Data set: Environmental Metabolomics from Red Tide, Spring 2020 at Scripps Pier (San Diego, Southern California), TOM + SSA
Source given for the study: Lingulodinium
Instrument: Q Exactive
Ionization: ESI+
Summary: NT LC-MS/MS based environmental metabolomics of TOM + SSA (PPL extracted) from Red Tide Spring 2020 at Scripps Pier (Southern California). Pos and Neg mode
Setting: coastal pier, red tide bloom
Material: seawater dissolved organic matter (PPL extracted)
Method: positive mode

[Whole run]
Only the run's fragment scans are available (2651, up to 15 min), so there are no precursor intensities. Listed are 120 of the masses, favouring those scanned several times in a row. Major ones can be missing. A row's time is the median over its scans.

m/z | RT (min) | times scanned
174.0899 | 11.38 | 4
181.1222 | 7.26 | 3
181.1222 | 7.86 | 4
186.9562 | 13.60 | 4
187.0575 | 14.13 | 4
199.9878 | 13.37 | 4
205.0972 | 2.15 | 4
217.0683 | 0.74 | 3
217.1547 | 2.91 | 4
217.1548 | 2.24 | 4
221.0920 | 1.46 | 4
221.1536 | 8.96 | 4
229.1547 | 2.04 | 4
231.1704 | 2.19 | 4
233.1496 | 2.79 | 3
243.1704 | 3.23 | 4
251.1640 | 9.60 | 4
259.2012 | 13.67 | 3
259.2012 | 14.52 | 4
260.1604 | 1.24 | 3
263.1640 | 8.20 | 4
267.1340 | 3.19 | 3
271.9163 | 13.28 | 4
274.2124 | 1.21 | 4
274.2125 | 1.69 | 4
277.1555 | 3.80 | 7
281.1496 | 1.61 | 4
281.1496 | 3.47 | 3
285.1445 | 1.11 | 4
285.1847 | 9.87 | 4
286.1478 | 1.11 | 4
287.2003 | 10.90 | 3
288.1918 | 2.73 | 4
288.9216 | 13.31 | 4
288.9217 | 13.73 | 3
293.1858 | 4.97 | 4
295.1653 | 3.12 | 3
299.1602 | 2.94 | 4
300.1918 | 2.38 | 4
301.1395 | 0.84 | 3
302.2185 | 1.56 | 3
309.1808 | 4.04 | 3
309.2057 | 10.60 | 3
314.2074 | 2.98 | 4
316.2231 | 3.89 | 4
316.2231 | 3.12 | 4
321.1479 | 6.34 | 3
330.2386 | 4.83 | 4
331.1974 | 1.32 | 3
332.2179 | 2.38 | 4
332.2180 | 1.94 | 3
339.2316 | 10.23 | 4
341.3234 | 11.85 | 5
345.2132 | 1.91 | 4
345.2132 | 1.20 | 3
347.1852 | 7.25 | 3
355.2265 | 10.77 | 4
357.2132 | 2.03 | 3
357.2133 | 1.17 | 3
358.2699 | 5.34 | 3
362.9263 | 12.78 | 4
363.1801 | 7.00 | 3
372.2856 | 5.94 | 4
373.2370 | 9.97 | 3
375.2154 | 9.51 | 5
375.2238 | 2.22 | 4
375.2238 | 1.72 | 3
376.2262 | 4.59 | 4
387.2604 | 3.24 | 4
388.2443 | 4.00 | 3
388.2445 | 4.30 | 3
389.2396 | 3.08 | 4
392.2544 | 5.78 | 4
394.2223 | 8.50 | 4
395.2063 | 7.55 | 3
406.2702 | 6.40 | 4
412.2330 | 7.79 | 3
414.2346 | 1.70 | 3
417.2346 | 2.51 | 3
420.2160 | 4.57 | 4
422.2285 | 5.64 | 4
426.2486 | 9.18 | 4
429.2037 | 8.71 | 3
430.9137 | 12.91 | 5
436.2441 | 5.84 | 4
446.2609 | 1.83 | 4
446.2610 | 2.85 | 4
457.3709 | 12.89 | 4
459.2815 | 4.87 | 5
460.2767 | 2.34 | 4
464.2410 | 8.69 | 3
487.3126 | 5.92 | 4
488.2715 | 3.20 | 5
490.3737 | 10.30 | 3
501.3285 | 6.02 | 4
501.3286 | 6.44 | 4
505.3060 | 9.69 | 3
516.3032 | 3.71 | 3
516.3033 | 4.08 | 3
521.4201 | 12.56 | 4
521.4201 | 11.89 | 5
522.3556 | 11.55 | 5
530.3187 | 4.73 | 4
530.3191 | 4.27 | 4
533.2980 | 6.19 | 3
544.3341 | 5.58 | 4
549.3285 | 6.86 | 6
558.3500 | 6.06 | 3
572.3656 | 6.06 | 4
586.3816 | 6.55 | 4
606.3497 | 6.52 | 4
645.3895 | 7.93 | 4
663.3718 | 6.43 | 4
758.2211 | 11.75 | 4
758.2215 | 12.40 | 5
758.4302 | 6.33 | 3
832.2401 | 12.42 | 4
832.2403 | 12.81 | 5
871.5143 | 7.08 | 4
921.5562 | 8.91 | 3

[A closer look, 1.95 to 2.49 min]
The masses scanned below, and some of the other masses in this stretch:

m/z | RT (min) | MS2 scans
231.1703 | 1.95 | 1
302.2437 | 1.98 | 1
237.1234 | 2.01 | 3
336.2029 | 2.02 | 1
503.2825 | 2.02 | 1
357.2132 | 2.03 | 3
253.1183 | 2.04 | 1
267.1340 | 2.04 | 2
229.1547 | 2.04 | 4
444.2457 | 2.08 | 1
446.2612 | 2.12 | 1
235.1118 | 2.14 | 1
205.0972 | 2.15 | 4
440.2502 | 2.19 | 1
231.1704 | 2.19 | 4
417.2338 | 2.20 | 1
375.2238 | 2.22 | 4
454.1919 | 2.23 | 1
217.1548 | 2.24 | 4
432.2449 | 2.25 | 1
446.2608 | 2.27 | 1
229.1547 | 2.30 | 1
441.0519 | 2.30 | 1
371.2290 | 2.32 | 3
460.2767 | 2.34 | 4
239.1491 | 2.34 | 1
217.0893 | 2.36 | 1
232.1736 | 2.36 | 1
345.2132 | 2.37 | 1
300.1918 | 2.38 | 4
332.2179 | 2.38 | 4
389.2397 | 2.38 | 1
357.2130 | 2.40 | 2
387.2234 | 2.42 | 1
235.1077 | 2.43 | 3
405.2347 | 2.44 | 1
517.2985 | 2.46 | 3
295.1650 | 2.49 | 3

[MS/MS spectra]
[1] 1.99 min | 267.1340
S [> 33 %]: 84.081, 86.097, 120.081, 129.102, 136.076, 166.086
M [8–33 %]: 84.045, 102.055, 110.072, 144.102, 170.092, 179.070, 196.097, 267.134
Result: Likely H-Thr-Phe-OH, CC(O)C(N)C(=O)NC(Cc1ccccc1)C(=O)O or a close isomer (C13H18N2O4, [M+H]+). Confidence 0.70. Class: Carboxylic acids and derivatives.
Structure candidates for C13H18N2O4 [M+H]+, most likely first:
- H-Thr-Phe-OH, CC(O)C(N)C(=O)NC(Cc1ccccc1)C(=O)O, p=28%
- something else, p=72%
Assigned peaks:
- 267.134: C13H19N2O4+ precursor
- 196.097: C10H14NO3+ (loss of C3H5NO)
- 179.070: C10H11O3+ (loss of C3H8N2O)
- 166.086: C9H12NO2+
- 144.102: C7H14NO2+
- 136.076: C8H10NO+
- 102.055: C4H8NO2+
- 86.097: C5H12N+
- 84.081: C5H10N+
- 84.045: C4H6NO+

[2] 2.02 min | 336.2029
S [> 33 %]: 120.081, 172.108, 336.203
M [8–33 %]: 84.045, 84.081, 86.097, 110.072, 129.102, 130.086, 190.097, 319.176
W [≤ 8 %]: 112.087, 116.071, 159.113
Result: Ion C16H26N5O3+, likely [M+H]+ of C16H25N5O3; structure open. Confidence 0.96. Class: Carboxylic acids and derivatives.
Assigned peaks:
- 336.203: C16H26N5O3+ precursor
- 319.176: C16H23N4O3+ (loss of NH3)
- 190.097: C10H12N3O+
- 172.108: C7H14N3O2+
- 159.113: C7H15N2O2+
- 130.086: C6H12NO2+
- 116.071: C5H10NO2+
- 112.087: C5H10N3+
- 110.072: C5H8N3+
- 86.097: C5H12N+
- 84.081: C5H10N+
- 84.045: C4H6NO+

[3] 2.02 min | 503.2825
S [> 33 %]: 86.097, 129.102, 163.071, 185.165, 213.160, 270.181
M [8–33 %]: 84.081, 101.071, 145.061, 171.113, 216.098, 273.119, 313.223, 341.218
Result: Ion C21H39N6O8+, likely [M+H]+ of C21H38N6O8; structure open. Confidence 0.97. Class: Polypeptides.
Assigned peaks:
- 313.223: C15H29N4O3+
- 273.119: C10H17N4O5+
- 270.181: C13H24N3O3+
- 216.098: C8H14N3O4+
- 213.160: C11H21N2O2+
- 185.165: C10H21N2O+
- 171.113: C8H15N2O2+
- 163.071: C5H11N2O4+
- 145.061: C5H9N2O3+
- 101.071: C4H9N2O+
- 86.097: C5H12N+
- 84.081: C5H10N+

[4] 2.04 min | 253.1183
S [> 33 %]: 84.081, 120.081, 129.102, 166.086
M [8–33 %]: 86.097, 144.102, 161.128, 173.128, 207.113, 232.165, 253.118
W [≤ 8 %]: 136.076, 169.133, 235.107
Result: Likely Ser-phe, NC(CO)C(=O)NC(Cc1ccccc1)C(=O)O or a close isomer (C12H16N2O4, [M+H]+). Confidence 0.84. Class: Carboxylic acids and derivatives.
Assigned peaks:
- 253.118: C12H17N2O4+ precursor
- 235.107: C12H15N2O3+ (loss of H2O)
- 207.113: C11H15N2O2+ (loss of CH2O2)
- 169.133: C9H17N2O+ (loss of C3O3)
- 166.086: C9H12NO2+ (loss of C3H5NO2)
- 144.102: C7H14NO2+
- 136.076: C8H10NO+
- 86.097: C5H12N+
- 84.081: C5H10N+

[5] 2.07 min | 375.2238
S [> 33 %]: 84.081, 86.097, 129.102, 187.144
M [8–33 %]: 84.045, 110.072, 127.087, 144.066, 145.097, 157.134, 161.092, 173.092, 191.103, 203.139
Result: Best ion formula, uncertain: C16H31N4O6+. Confidence 0.81.
Assigned peaks:
- 203.139: C9H19N2O3+
- 191.103: C7H15N2O4+
- 187.144: C9H19N2O2+
- 173.092: C7H13N2O3+
- 161.092: C6H13N2O3+
- 157.134: C8H17N2O+
- 145.097: C6H13N2O2+
- 144.066: C6H10NO3+
- 127.087: C6H11N2O+
- 110.072: C5H8N3+
- 86.097: C5H12N+
- 84.081: C5H10N+
- 84.045: C4H6NO+

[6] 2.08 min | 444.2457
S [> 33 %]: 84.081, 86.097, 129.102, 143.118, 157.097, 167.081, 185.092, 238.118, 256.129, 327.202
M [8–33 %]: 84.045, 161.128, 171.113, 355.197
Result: Fragments with one fitting formula: 171.113 C8H15N2O2+, 167.081 C8H11N2O2+, 161.128 C7H17N2O2+, 157.097 C7H13N2O2+, 143.118 C7H15N2O+, 86.097 C5H12N+, 84.081 C5H10N+, 84.045 C4H6NO+.

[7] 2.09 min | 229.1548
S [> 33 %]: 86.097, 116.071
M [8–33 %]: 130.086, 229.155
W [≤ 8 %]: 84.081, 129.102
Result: [M+H]+ of C11H20N2O3; a weak lead is H-Ile-Pro-OH, CCC(C)C(N)C(=O)N1CCCC1C(=O)O or something close to it. Confidence 0.51.
Structure candidates for C11H20N2O3 [M+H]+, most likely first:
- H-Ile-Pro-OH, CCC(C)C(N)C(=O)N1CCCC1C(=O)O, p=18%
- Leucylproline, CC(C)CC(N)C(=O)N1CCCC1C(=O)O, p=14%
- something else, p=68%
Assigned peaks:
- 229.155: C11H21N2O3+ precursor
- 130.086: C6H12NO2+ (loss of C5H9NO)
- 116.071: C5H10NO2+
- 86.097: C5H12N+
- 84.081: C5H10N+

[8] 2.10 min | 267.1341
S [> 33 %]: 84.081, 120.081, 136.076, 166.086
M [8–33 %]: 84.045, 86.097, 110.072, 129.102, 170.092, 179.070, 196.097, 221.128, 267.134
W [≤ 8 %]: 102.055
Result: Likely H-Thr-Phe-OH, CC(O)C(N)C(=O)NC(Cc1ccccc1)C(=O)O or a close isomer (C13H18N2O4, [M+H]+). Confidence 0.71. Class: Carboxylic acids and derivatives.
Structure candidates for C13H18N2O4 [M+H]+, most likely first:
- H-Thr-Phe-OH, CC(O)C(N)C(=O)NC(Cc1ccccc1)C(=O)O, p=28%
- something else, p=72%
Assigned peaks:
- 267.134: C13H19N2O4+ precursor
- 221.128: C12H17N2O2+ (loss of CH2O2)
- 196.097: C10H14NO3+ (loss of C3H5NO)
- 179.070: C10H11O3+ (loss of C3H8N2O)
- 166.086: C9H12NO2+
- 136.076: C8H10NO+
- 102.055: C4H8NO2+
- 86.097: C5H12N+
- 84.081: C5H10N+
- 84.045: C4H6NO+

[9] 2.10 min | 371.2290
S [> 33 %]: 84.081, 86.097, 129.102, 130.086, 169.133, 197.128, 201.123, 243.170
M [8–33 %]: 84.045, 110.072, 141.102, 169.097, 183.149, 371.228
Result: Best ion formula, uncertain: C17H31N4O5+. Confidence 0.54.
Assigned peaks:
- 371.228: C17H31N4O5+ precursor
- 243.170: C12H23N2O3+
- 201.123: C9H17N2O3+
- 197.128: C10H17N2O2+
- 183.149: C10H19N2O+
- 169.133: C9H17N2O+
- 169.097: C8H13N2O2+
- 141.102: C7H13N2O+
- 130.086: C6H12NO2+
- 110.072: C5H8N3+
- 86.097: C5H12N+
- 84.081: C5H10N+
- 84.045: C4H6NO+

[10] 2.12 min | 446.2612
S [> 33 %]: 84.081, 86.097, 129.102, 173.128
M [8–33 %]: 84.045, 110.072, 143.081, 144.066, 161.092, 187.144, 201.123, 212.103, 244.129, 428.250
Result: Best ion formula, uncertain: C19H36N5O7+. Confidence 0.57.
Assigned peaks:
- 428.250: C19H34N5O6+ (loss of H2O)
- 244.129: C10H18N3O4+
- 212.103: C9H14N3O3+
- 201.123: C9H17N2O3+
- 187.144: C9H19N2O2+
- 173.128: C8H17N2O2+
- 161.092: C6H13N2O3+
- 144.066: C6H10NO3+
- 143.081: C6H11N2O2+
- 110.072: C5H8N3+
- 86.097: C5H12N+
- 84.081: C5H10N+
- 84.045: C4H6NO+

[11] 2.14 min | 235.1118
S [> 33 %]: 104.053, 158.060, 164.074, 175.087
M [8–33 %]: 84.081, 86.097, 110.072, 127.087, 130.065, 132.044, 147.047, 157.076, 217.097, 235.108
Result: Ion C9H19N2O3S+, likely [M+H]+ of C9H18N2O3S; structure open. Confidence 0.92. Class: Carboxylic acids and derivatives.
Structure candidates for C9H18N2O3S [M+H]+, most likely first:
- COC(=O)C(CCSC)NC(=O)C(C)N (in silico), p=12%
- something else, p=88%
Assigned peaks:
- 164.074: C6H14NO2S+ (loss of C3H5NO)
- 147.047: C6H11O2S+ (loss of C3H8N2O)
- 130.065: C9H8N+
- 127.087: C6H11N2O+
- 104.053: C4H10NS+
- 86.097: C5H12N+
- 84.081: C5H10N+

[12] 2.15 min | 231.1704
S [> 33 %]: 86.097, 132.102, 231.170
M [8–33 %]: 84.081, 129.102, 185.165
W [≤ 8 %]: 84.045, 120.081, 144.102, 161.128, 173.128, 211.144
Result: Ion C11H23N2O3+, likely [M+H]+ of C11H22N2O3; structure open. Confidence 0.96. Class: Carboxylic acids and derivatives.
Structure candidates for C11H22N2O3 [M+H]+, most likely first:
- Valylleucine, CC(C)CC(NC(=O)C(N)C(C)C)C(=O)O, p=25%
- ValylIsoleucine, CCC(C)C(NC(=O)C(N)C(C)C)C(=O)O, p=11%
- Leucylvaline, CC(C)CC(N)C(=O)NC(C(=O)O)C(C)C, p=4%
- something else, p=60%
Assigned peaks:
- 231.170: C11H23N2O3+ precursor
- 185.165: C10H21N2O+ (loss of CH2O2)
- 173.128: C8H17N2O2+ (loss of C3H6O)
- 161.128: C7H17N2O2+ (loss of C4H6O)
- 144.102: C7H14NO2+ (loss of C4H9NO)
- 132.102: C6H14NO2+ (loss of C5H9NO)
- 86.097: C5H12N+
- 84.081: C5H10N+

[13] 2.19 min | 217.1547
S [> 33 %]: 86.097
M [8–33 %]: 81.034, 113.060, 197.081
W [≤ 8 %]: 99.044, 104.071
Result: Ion C10H21N2O3+, likely [M+H]+ of C10H20N2O3; structure open. Confidence 0.99. Class: Carboxylic acids and derivatives.
Assigned peaks:
- 113.060: C6H9O2+
- 104.071: C4H10NO2+
- 99.044: C5H7O2+
- 86.097: C5H12N+
- 81.034: C5H5O+

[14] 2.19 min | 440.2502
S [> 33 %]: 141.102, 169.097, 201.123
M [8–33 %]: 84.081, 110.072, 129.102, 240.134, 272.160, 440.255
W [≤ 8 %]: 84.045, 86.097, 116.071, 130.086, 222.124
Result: Best ion formula, uncertain: C20H34N5O6+. Confidence 0.59.
Assigned peaks:
- 440.255: C20H34N5O6+ precursor
- 272.160: C12H22N3O4+
- 240.134: C11H18N3O3+
- 201.123: C9H17N2O3+
- 169.097: C8H13N2O2+
- 141.102: C7H13N2O+
- 130.086: C6H12NO2+
- 110.072: C5H8N3+
- 86.097: C5H12N+
- 84.081: C5H10N+
- 84.045: C4H6NO+

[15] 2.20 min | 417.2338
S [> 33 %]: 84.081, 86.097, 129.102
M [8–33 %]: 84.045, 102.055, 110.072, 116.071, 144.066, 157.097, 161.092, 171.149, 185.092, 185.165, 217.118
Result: Best ion formula, uncertain: C18H33N4O7+. Confidence 0.59.
Assigned peaks:
- 217.118: C9H17N2O4+
- 185.165: C10H21N2O+
- 185.092: C8H13N2O3+
- 171.149: C9H19N2O+
- 161.092: C6H13N2O3+
- 157.097: C7H13N2O2+
- 144.066: C6H10NO3+
- 116.071: C5H10NO2+
- 110.072: C5H8N3+
- 102.055: C4H8NO2+
- 86.097: C5H12N+
- 84.081: C5H10N+
- 84.045: C4H6NO+

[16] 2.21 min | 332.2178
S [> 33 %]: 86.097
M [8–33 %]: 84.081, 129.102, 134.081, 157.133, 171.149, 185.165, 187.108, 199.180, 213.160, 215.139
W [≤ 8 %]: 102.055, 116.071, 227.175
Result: Ion C15H30N3O5+, likely [M+H]+ of C15H29N3O5; structure open. Confidence 0.93.
Structure candidates for C15H29N3O5 [M+H]+, most likely first:
- Leu-Val-Thr, CC(C)CC(N)C(=O)NC(C(=O)NC(C(=O)O)C(C)O)C(C)C, p=9%
- Val-Leu-Thr, CC(C)CC(NC(=O)C(N)C(C)C)C(=O)NC(C(=O)O)C(C)O, p=5%
- Ile-Val-Thr, CCC(C)C(N)C(=O)NC(C(=O)NC(C(=O)O)C(C)O)C(C)C, p=4%
- something else, p=82%
Assigned peaks:
- 227.175: C12H23N2O2+
- 215.139: C10H19N2O3+
- 213.160: C11H21N2O2+
- 199.180: C11H23N2O+
- 187.108: C8H15N2O3+
- 185.165: C10H21N2O+
- 171.149: C9H19N2O+
- 157.133: C8H17N2O+
- 134.081: C5H12NO3+
- 116.071: C5H10NO2+
- 102.055: C4H8NO2+
- 86.097: C5H12N+
- 84.081: C5H10N+

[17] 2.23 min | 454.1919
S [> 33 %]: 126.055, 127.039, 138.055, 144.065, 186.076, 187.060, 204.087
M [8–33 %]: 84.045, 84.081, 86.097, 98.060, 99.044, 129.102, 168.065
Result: Ion C18H32NO12+, likely [M+H]+ of C18H31NO12; structure open. Confidence 0.98. Class: Organooxygen compounds.
Assigned peaks:
- 204.087: C8H14NO5+
- 187.060: C8H11O5+
- 186.076: C8H12NO4+
- 168.065: C8H10NO3+
- 144.065: C6H10NO3+
- 138.055: C7H8NO2+
- 127.039: C6H7O3+
- 126.055: C6H8NO2+
- 99.044: C5H7O2+
- 98.060: C5H8NO+
- 86.097: C5H12N+
- 84.081: C5H10N+
- 84.045: C4H6NO+

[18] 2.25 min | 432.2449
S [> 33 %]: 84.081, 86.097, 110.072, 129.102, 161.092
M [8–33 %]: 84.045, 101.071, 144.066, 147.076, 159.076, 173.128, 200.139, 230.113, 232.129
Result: Best ion formula, uncertain: C18H34N5O7+. Confidence 0.68.
Assigned peaks:
- 232.129: C9H18N3O4+
- 230.113: C9H16N3O4+
- 200.139: C9H18N3O2+
- 173.128: C8H17N2O2+
- 161.092: C6H13N2O3+
- 159.076: C6H11N2O3+
- 147.076: C5H11N2O3+
- 144.066: C6H10NO3+
- 110.072: C5H8N3+
- 101.071: C4H9N2O+
- 86.097: C5H12N+
- 84.081: C5H10N+
- 84.045: C4H6NO+

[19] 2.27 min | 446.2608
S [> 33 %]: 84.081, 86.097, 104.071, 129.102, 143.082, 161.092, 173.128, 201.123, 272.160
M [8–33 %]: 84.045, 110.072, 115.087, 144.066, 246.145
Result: Best ion formula, uncertain: C19H36N5O7+. A better scan would help confirm this. Confidence 0.74.
Assigned peaks:
- 272.160: C12H22N3O4+
- 246.145: C10H20N3O4+
- 201.123: C9H17N2O3+
- 173.128: C8H17N2O2+
- 161.092: C6H13N2O3+
- 144.066: C6H10NO3+
- 143.082: C6H11N2O2+
- 115.087: C5H11N2O+
- 110.072: C5H8N3+
- 104.071: C4H10NO2+
- 86.097: C5H12N+
- 84.081: C5H10N+
- 84.045: C4H6NO+

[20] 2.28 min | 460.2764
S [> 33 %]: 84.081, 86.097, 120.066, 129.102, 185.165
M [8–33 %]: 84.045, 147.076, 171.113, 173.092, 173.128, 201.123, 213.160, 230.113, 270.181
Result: Ion C20H38N5O7+, likely [M+H]+ of C20H37N5O7; structure open. Confidence 0.97.
Assigned peaks:
- 270.181: C13H24N3O3+
- 230.113: C9H16N3O4+
- 213.160: C11H21N2O2+
- 201.123: C9H17N2O3+
- 185.165: C10H21N2O+
- 173.128: C8H17N2O2+
- 173.092: C7H13N2O3+
- 171.113: C8H15N2O2+
- 147.076: C5H11N2O3+
- 86.097: C5H12N+
- 84.081: C5H10N+
- 84.045: C4H6NO+

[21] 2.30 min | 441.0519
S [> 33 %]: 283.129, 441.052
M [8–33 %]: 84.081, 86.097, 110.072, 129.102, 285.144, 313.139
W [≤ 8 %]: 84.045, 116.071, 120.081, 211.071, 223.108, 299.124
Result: Fragments with one fitting formula: 116.071 C5H10NO2+, 110.072 C5H8N3+, 86.097 C5H12N+, 84.081 C5H10N+.

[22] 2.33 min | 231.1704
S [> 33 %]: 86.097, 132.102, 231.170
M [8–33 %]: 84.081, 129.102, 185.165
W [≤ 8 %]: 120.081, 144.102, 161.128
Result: Ion C11H23N2O3+, likely [M+H]+ of C11H22N2O3; structure open. Confidence 0.99. Class: Carboxylic acids and derivatives.
Structure candidates for C11H22N2O3 [M+H]+, most likely first:
- Valylleucine, CC(C)CC(NC(=O)C(N)C(C)C)C(=O)O, p=25%
- ValylIsoleucine, CCC(C)C(NC(=O)C(N)C(C)C)C(=O)O, p=11%
- Leucylvaline, CC(C)CC(N)C(=O)NC(C(=O)O)C(C)C, p=4%
- something else, p=60%
Assigned peaks:
- 231.170: C11H23N2O3+ precursor
- 185.165: C10H21N2O+ (loss of CH2O2)
- 144.102: C7H14NO2+ (loss of C4H9NO)
- 132.102: C6H14NO2+ (loss of C5H9NO)
- 86.097: C5H12N+
- 84.081: C5H10N+

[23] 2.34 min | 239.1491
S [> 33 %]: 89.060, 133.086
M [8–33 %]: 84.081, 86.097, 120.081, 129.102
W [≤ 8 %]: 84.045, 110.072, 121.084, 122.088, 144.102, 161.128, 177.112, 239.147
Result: Fragments with one fitting formula: 144.102 C7H14NO2+, 133.086 C6H13O3+, 89.060 C4H9O2+, 86.097 C5H12N+, 84.081 C5H10N+.

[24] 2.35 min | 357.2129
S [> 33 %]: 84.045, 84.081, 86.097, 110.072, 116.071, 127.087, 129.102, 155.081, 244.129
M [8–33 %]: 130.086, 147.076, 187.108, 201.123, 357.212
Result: Ion C16H29N4O5+, likely [M+H]+ of C16H28N4O5; structure open. Confidence 0.87.
Assigned peaks:
- 357.212: C16H29N4O5+ precursor
- 244.129: C10H18N3O4+
- 201.123: C9H17N2O3+
- 187.108: C8H15N2O3+
- 155.081: C7H11N2O2+
- 147.076: C5H11N2O3+
- 130.086: C6H12NO2+
- 127.087: C6H11N2O+
- 116.071: C5H10NO2+
- 110.072: C5H8N3+
- 86.097: C5H12N+
- 84.081: C5H10N+
- 84.045: C4H6NO+

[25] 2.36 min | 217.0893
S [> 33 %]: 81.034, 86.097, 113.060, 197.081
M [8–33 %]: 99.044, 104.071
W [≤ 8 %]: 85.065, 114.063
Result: Fragments with one fitting formula: 113.060 C6H9O2+, 99.044 C5H7O2+, 81.034 C5H5O+.

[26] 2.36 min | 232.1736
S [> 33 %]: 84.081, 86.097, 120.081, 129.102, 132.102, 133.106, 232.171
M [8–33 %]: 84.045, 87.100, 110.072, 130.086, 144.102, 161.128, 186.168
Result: Ion C11H23N2O3+, likely [M+H]+ of C11H22N2O3; structure open. The selected precursor is its M+1 isotope peak. Confidence 0.89.

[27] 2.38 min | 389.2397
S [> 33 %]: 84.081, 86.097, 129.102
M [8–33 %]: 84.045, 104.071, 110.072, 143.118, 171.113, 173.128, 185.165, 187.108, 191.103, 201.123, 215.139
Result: Ion C17H33N4O6+, likely [M+H]+ of C17H32N4O6; structure open. Confidence 0.73.
Assigned peaks:
- 215.139: C10H19N2O3+
- 201.123: C9H17N2O3+
- 191.103: C7H15N2O4+
- 187.108: C8H15N2O3+
- 185.165: C10H21N2O+
- 173.128: C8H17N2O2+
- 171.113: C8H15N2O2+
- 143.118: C7H15N2O+
- 110.072: C5H8N3+
- 104.071: C4H10NO2+
- 86.097: C5H12N+
- 84.081: C5H10N+
- 84.045: C4H6NO+

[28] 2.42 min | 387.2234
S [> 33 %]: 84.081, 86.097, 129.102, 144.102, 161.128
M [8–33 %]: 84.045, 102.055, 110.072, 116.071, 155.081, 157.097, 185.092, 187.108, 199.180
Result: Ion C17H31N4O6+, likely [M+H]+ of C17H30N4O6; structure open. Confidence 0.89. Class: Polypeptides.
Assigned peaks:
- 199.180: C11H23N2O+
- 187.108: C8H15N2O3+
- 185.092: C8H13N2O3+
- 161.128: C7H17N2O2+
- 157.097: C7H13N2O2+
- 155.081: C7H11N2O2+
- 144.102: C7H14NO2+
- 116.071: C5H10NO2+
- 110.072: C5H8N3+
- 102.055: C4H8NO2+
- 86.097: C5H12N+
- 84.081: C5H10N+
- 84.045: C4H6NO+

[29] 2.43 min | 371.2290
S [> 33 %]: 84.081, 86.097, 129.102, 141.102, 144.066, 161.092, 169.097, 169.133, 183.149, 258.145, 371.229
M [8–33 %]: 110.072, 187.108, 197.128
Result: Appears at about the same time as scan 27, and together they fit one molecule, C17H32N4O6, as [M+H]+ there and [M+H-H2O]+ here. The ion is then C17H31N4O5+.
Assigned peaks:
- 371.229: C17H31N4O5+ precursor
- 258.145: C11H20N3O4+
- 197.128: C10H17N2O2+
- 187.108: C8H15N2O3+
- 183.149: C10H19N2O+
- 169.133: C9H17N2O+
- 169.097: C8H13N2O2+
- 161.092: C6H13N2O3+
- 144.066: C6H10NO3+
- 141.102: C7H13N2O+
- 110.072: C5H8N3+
- 86.097: C5H12N+
- 84.081: C5H10N+

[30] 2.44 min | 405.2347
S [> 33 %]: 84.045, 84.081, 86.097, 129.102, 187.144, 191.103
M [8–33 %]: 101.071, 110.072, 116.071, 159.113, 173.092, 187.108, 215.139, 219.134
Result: Ion C17H33N4O7+, likely [M+H]+ of C17H32N4O7; structure open. Confidence 0.84.
Assigned peaks:
- 219.134: C9H19N2O4+
- 215.139: C10H19N2O3+
- 191.103: C7H15N2O4+
- 187.144: C9H19N2O2+
- 187.108: C8H15N2O3+
- 173.092: C7H13N2O3+
- 159.113: C7H15N2O2+
- 116.071: C5H10NO2+
- 110.072: C5H8N3+
- 101.071: C4H9N2O+
- 86.097: C5H12N+
- 84.081: C5H10N+
- 84.045: C4H6NO+

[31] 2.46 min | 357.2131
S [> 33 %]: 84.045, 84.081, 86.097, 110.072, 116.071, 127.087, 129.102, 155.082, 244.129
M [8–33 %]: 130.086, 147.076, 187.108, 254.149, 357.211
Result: Ion C16H29N4O5+, likely [M+H]+ of C16H28N4O5; structure open. Confidence 0.87.
Assigned peaks:
- 357.211: C16H29N4O5+ precursor
- 254.149: C12H20N3O3+
- 244.129: C10H18N3O4+
- 187.108: C8H15N2O3+
- 155.082: C7H11N2O2+
- 147.076: C5H11N2O3+
- 130.086: C6H12NO2+
- 127.087: C6H11N2O+
- 116.071: C5H10NO2+
- 110.072: C5H8N3+
- 86.097: C5H12N+
- 84.081: C5H10N+
- 84.045: C4H6NO+

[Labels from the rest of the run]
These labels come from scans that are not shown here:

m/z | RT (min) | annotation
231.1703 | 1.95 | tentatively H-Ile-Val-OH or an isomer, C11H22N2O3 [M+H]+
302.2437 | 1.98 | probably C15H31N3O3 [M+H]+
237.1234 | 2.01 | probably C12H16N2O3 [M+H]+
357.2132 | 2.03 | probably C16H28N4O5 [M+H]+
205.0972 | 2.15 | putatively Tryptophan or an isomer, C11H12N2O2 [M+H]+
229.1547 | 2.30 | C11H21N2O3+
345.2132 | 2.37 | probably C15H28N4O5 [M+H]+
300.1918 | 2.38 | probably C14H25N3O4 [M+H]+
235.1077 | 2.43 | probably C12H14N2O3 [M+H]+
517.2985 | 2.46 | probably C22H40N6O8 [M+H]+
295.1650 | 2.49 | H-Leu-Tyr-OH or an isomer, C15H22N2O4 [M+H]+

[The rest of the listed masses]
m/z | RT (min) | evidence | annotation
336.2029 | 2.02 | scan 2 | probably C16H25N5O3 [M+H]+
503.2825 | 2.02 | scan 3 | probably C21H38N6O8 [M+H]+
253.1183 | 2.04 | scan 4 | likely Ser-phe or an isomer, C12H16N2O4 [M+H]+
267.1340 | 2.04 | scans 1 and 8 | likely H-Thr-Phe-OH or an isomer, C13H18N2O4 [M+H]+
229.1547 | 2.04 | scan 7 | tentatively H-Ile-Pro-OH or an isomer, C11H20N2O3 [M+H]+
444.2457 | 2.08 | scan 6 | unlabelled
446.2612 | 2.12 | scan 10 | tentatively C19H36N5O7+
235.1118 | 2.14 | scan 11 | probably C9H18N2O3S [M+H]+
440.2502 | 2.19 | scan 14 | tentatively C20H34N5O6+
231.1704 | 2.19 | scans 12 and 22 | probably C11H22N2O3 [M+H]+
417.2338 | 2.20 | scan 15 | tentatively C18H33N4O7+
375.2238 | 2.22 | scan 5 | tentatively C16H31N4O6+
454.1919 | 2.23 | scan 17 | probably C18H31NO12 [M+H]+
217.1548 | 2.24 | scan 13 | probably C10H20N2O3 [M+H]+
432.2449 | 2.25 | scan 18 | tentatively C18H34N5O7+
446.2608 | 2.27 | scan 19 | tentatively C19H36N5O7+
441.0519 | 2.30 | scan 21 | unlabelled
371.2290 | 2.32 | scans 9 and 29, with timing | probably [M+H-H2O]+ of the molecule that gives 389.2397 (C17H32N4O6)
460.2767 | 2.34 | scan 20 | probably C20H37N5O7 [M+H]+
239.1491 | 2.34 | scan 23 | unlabelled
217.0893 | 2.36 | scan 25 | unlabelled
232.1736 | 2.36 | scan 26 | perhaps an isotope peak of C11H23N2O3+
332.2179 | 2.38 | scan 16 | probably C15H29N3O5 [M+H]+
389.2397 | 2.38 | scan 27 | probably C17H32N4O6 [M+H]+
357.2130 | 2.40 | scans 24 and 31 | probably C16H28N4O5 [M+H]+
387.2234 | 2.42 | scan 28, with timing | probably [M+H-H2O]+ of the molecule that gives 405.2347 (C17H32N4O7)
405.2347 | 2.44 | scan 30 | probably C17H32N4O7 [M+H]+

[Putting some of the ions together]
- At 2.38 min, 2 masses probably come from one molecule, C17H32N4O6: 389.2397 [M+H]+ and 371.2290 [M+H-H2O]+.
- At 2.44 min, 2 masses probably come from one molecule, C17H32N4O7: 405.2347 [M+H]+ and 387.2234 [M+H-H2O]+.